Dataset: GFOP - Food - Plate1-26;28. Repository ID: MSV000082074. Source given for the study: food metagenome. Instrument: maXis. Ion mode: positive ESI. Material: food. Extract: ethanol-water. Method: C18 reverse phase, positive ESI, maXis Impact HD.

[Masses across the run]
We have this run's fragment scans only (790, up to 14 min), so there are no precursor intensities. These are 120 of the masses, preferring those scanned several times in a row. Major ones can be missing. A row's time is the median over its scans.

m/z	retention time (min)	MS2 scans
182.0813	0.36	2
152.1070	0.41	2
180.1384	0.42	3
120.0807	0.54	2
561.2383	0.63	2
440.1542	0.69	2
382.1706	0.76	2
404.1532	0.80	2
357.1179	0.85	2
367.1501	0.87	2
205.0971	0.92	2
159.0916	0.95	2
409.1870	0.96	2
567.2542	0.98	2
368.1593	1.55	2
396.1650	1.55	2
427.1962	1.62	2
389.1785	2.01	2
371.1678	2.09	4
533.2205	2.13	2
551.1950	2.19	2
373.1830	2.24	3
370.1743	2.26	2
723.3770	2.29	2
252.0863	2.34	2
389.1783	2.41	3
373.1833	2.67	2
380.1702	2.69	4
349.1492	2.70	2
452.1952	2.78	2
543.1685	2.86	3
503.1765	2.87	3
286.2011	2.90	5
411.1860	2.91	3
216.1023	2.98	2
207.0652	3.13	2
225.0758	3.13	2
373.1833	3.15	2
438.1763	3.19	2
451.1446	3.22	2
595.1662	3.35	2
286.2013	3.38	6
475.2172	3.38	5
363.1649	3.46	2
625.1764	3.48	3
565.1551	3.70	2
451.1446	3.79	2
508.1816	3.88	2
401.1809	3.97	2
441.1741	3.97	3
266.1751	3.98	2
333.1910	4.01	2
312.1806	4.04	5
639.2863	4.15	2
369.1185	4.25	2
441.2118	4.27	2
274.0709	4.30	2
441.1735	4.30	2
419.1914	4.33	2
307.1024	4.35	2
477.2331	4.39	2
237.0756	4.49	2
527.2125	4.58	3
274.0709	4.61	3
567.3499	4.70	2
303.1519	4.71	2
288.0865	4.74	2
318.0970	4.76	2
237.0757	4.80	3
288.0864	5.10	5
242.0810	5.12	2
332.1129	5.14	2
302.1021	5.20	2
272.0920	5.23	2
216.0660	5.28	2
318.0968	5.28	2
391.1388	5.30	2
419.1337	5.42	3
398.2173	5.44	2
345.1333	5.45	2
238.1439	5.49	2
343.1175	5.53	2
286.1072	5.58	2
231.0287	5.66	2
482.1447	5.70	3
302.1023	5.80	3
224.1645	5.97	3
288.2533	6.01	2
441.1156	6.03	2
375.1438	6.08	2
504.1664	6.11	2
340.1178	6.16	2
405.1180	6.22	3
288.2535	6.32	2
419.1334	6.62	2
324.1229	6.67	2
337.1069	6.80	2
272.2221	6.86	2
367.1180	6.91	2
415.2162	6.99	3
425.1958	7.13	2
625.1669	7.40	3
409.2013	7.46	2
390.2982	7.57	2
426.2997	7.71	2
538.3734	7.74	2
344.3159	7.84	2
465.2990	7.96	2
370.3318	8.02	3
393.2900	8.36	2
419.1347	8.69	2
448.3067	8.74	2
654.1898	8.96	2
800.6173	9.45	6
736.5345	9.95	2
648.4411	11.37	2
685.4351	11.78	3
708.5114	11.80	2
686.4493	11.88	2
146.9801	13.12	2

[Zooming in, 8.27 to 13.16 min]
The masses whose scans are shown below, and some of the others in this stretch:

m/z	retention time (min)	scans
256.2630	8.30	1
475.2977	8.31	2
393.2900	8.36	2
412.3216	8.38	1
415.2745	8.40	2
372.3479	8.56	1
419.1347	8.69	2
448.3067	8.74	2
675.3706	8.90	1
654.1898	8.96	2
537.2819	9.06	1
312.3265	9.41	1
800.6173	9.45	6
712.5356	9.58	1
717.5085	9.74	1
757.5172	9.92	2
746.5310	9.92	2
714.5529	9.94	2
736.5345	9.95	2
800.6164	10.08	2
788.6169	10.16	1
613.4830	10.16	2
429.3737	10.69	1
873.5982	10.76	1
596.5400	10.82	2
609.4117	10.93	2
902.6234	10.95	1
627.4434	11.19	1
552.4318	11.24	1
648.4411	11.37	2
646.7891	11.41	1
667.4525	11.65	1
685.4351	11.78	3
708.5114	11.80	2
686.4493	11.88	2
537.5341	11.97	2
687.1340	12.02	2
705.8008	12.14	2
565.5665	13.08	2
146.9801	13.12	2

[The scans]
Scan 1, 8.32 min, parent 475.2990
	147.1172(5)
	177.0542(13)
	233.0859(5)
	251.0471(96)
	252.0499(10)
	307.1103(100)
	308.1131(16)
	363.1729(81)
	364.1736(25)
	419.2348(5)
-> C28H44O4P+; most likely C28H43O4P as [M+H]+. No structure assigned. Likely class: Organic phosphoric acids and derivatives.
Peak formulas, by exact mass: 147.1172 = C11H15+; 251.0471 = C12H12O4P+; 363.1729 = C20H28O4P+ loss of C8H16; 419.2348 = C24H36O4P+ loss of C4H8

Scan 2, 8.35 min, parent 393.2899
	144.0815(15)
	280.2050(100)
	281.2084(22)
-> Ion formula probably C26H37N2O+.
Peak formulas, by exact mass: 144.0815 = C10H10N+; 280.2050 = C20H26N+ loss of C6H11NO

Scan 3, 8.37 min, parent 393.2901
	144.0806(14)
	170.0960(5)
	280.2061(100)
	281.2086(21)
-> Ion formula probably C26H37N2O+.
Peak formulas, by exact mass: 144.0806 = C10H10N+; 170.0960 = C12H12N+; 280.2061 = C20H26N+ loss of C6H11NO

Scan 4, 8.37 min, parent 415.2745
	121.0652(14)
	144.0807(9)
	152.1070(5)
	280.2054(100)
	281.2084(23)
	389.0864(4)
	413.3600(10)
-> Ion formula probably C28H35N2O+.
Peak formulas, by exact mass: 121.0652 = C8H9O+; 144.0807 = C10H10N+; 152.1070 = C9H14NO+; 280.2054 = C20H26N+ loss of C8H9NO

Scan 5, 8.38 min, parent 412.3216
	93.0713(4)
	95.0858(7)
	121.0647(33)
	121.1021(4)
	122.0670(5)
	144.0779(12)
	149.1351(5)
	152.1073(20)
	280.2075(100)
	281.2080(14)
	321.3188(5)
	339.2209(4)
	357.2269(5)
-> Ion formula probably C27H42NO2+. This scan alone may not settle the call.

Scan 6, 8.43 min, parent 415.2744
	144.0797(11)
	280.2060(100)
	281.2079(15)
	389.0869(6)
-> Ion formula probably C28H35N2O+.
Peak formulas, by exact mass: 280.2060 = C20H26N+ loss of C8H9NO

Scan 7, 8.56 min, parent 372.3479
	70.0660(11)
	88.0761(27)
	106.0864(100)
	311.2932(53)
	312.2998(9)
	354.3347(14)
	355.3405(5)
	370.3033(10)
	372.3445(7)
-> [M+H]+ of C22H45NO3; probably N,N-bis(2-hydroxyethyl)octadecanamide, CCCCCCCCCCCCCCCCCC(=O)N(CCO)CCO or a near isomer.
Peak formulas, by exact mass: 70.0660 = C4H8N+; 88.0761 = C4H10NO+; 106.0864 = C4H12NO2+; 372.3445 = precursor

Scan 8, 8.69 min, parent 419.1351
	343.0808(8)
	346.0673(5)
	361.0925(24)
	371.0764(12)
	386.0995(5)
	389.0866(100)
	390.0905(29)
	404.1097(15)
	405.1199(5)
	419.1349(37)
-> [M+H]+ of C21H22O9; a weak lead is 7-Hydroxy-3,3',4',5,6,8-hexamethoxyflavone, COc1ccc(-c2oc3c(OC)c(O)c(OC)c(OC)c3c(=O)c2OC)cc1OC or something close to it. Likely class: Flavonoids.
Peak formulas, by exact mass: 343.0808 = C18H15O7+ loss of C3H8O2; 361.0925 = C18H17O8+ loss of C3H6O; 371.0764 = C19H15O8+; 389.0866 = C19H17O9+ loss of C2H6; 404.1097 = C20H20O9+•; 419.1349 = precursor

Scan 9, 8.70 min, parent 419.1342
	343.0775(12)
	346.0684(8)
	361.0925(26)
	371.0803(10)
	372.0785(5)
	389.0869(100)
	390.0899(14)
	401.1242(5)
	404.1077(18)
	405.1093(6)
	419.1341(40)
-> [M+H]+ of C21H22O9; a weak lead is 7-Hydroxy-3,3',4',5,6,8-hexamethoxyflavone, COc1ccc(-c2oc3c(OC)c(O)c(OC)c(OC)c3c(=O)c2OC)cc1OC or something close to it. Likely class: Flavonoids.
Peak formulas, by exact mass: 361.0925 = C18H17O8+ loss of C3H6O; 389.0869 = C19H17O9+ loss of C2H6; 401.1242 = C21H21O8+ loss of H2O; 419.1341 = precursor

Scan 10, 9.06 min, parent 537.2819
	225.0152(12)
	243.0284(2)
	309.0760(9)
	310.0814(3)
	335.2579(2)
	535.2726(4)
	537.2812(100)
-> C30H42NaO7+; most likely C30H42O7 as [M+Na]+. No structure assigned.
Peak formulas, by exact mass: 225.0152 = C11H6NaO4+; 243.0284 = C13H7O5+; 335.2579 = C21H35O3+; 537.2812 = precursor

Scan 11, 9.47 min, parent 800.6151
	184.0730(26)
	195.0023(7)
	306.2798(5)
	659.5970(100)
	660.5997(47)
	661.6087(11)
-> The ion is C45H87NO8P+. Likely class: Glycerophospholipids.
Peak formulas, by exact mass: 184.0730 = C5H15NO4P+; 306.2798 = C20H36NO+; 659.5970 = C43H79O4+ loss of C2H8NO4P

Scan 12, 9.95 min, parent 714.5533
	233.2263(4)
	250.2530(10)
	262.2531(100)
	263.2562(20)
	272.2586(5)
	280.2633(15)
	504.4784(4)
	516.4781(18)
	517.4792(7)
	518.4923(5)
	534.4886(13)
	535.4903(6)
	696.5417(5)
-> A weak lead: HexCer 34:2;O3, C40H75NO9, [M+H]+.
Peak formulas, by exact mass: 233.2263 = C17H29+; 250.2530 = C17H32N+; 262.2531 = C18H32N+; 272.2586 = C16H34NO2+; 280.2633 = C18H34NO+; 504.4784 = C33H62NO2+; 516.4781 = C34H62NO2+ loss of C6H14O7; 518.4923 = C34H64NO2+ loss of C6H12O7; 534.4886 = C34H64NO3+ loss of C6H12O6; 696.5417 = C40H74NO8+ loss of H2O

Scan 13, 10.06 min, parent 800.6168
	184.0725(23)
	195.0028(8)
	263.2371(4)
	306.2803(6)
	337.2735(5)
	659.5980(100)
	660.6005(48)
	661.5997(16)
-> The ion is C45H87NO8P+. Likely class: Glycerophospholipids.
Peak formulas, by exact mass: 184.0725 = C5H15NO4P+; 263.2371 = C18H31O+; 337.2735 = C21H37O3+; 659.5980 = C43H79O4+ loss of C2H8NO4P

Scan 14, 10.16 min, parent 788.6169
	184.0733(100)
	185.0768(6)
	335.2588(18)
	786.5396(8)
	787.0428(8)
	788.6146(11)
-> Lipid: PC 36:1 (C44H86NO8P, [M+H]+).
Peak formulas, by exact mass: 184.0733 = C5H15NO4P+; 335.2588 = C21H35O3+; 788.6146 = precursor

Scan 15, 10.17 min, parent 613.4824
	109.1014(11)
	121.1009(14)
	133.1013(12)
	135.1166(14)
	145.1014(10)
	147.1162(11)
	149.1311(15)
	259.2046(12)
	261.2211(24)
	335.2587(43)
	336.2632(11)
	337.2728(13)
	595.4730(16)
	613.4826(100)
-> C39H65O5+; most likely C39H64O5 as [M+H]+. No structure assigned. Likely class: Glycerolipids.
Peak formulas, by exact mass: 109.1014 = C8H13+; 121.1009 = C9H13+; 133.1013 = C10H13+; 135.1166 = C10H15+; 145.1014 = C11H13+; 147.1162 = C11H15+; 259.2046 = C18H27O+; 261.2211 = C18H29O+; 335.2587 = C21H35O3+; 337.2728 = C21H37O3+; 595.4730 = C39H63O4+ loss of H2O; 613.4826 = precursor

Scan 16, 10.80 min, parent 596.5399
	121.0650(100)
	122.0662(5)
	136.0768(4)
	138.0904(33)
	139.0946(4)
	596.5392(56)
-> Ion formula probably C40H70NO2+. This ion alone may not settle the call.
Peak formulas, by exact mass: 121.0650 = C8H9O+; 138.0904 = C8H12NO+; 596.5392 = precursor

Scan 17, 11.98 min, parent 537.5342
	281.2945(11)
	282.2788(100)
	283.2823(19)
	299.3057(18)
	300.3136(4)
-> [M+H]+ of C34H68N2O2; a weak lead is N-[2-(hexadecanoylamino)ethyl]hexadecanamide, CCCCCCCCCCCCCCCC(=O)NCCNC(=O)CCCCCCCCCCCCCCC or something close to it.
Peak formulas, by exact mass: 281.2945 = C18H37N2+; 282.2788 = C18H36NO+; 299.3057 = C18H39N2O+

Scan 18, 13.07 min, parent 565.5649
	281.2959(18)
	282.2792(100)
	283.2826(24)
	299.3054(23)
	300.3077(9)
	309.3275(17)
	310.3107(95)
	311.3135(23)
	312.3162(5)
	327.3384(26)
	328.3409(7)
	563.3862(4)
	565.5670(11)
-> [M+H]+ of C36H72N2O2; a weak lead is N-[2-(hexadecanoylamino)ethyl]octadecanamide, CCCCCCCCCCCCCCCCCC(=O)NCCNC(=O)CCCCCCCCCCCCCCC or something close to it. Likely class: Fatty Acyls.
Peak formulas, by exact mass: 281.2959 = C18H37N2+; 282.2792 = C18H36NO+; 299.3054 = C18H39N2O+; 310.3107 = C20H40NO+; 565.5670 = precursor

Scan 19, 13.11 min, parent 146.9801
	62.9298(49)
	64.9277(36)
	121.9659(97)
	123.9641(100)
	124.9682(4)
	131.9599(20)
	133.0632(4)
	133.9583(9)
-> Likely inorganic or metal-containing ion.

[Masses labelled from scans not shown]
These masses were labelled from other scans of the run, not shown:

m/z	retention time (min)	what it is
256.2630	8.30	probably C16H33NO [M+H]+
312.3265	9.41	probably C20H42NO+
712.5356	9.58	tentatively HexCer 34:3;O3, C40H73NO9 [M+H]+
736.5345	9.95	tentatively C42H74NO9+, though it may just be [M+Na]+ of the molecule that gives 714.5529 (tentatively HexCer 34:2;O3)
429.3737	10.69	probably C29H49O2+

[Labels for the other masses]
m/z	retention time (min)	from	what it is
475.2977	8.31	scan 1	probably C28H43O4P [M+H]+
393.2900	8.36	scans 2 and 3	tentatively C26H37N2O+
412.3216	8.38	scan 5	tentatively C27H42NO2+
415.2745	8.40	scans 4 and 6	tentatively C28H35N2O+
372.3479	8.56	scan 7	likely N,N-bis(2-hydroxyethyl)octadecanamide or an isomer, C22H45NO3 [M+H]+, usually a lab contaminant
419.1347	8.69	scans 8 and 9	tentatively 7-Hydroxy-3,3',4',5,6,8-hexamethoxyflavone or an isomer, C21H22O9 [M+H]+
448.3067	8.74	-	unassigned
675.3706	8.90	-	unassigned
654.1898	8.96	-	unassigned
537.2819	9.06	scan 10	probably C30H42O7 [M+Na]+
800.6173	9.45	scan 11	C45H87NO8P+
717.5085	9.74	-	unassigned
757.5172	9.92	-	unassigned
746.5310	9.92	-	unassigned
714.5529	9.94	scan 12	tentatively HexCer 34:2;O3, C40H75NO9 [M+H]+
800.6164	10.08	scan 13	C45H87NO8P+
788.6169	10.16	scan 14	PC 36:1, C44H86NO8P [M+H]+
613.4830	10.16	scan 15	probably C39H64O5 [M+H]+
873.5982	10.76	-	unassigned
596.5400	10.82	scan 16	tentatively C40H70NO2+
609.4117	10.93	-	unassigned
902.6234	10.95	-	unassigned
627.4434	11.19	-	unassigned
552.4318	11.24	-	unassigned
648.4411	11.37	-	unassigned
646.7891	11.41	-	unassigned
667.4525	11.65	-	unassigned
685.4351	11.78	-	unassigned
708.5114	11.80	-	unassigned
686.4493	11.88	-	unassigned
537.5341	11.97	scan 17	tentatively N-[2-(hexadecanoylamino)ethyl]hexadecanamide or an isomer, C34H68N2O2 [M+H]+, usually a lab contaminant
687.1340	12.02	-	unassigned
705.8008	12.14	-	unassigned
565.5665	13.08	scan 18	tentatively N-[2-(hexadecanoylamino)ethyl]octadecanamide or an isomer, C36H72N2O2 [M+H]+, usually a lab contaminant
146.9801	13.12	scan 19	probably an inorganic or metal-containing ion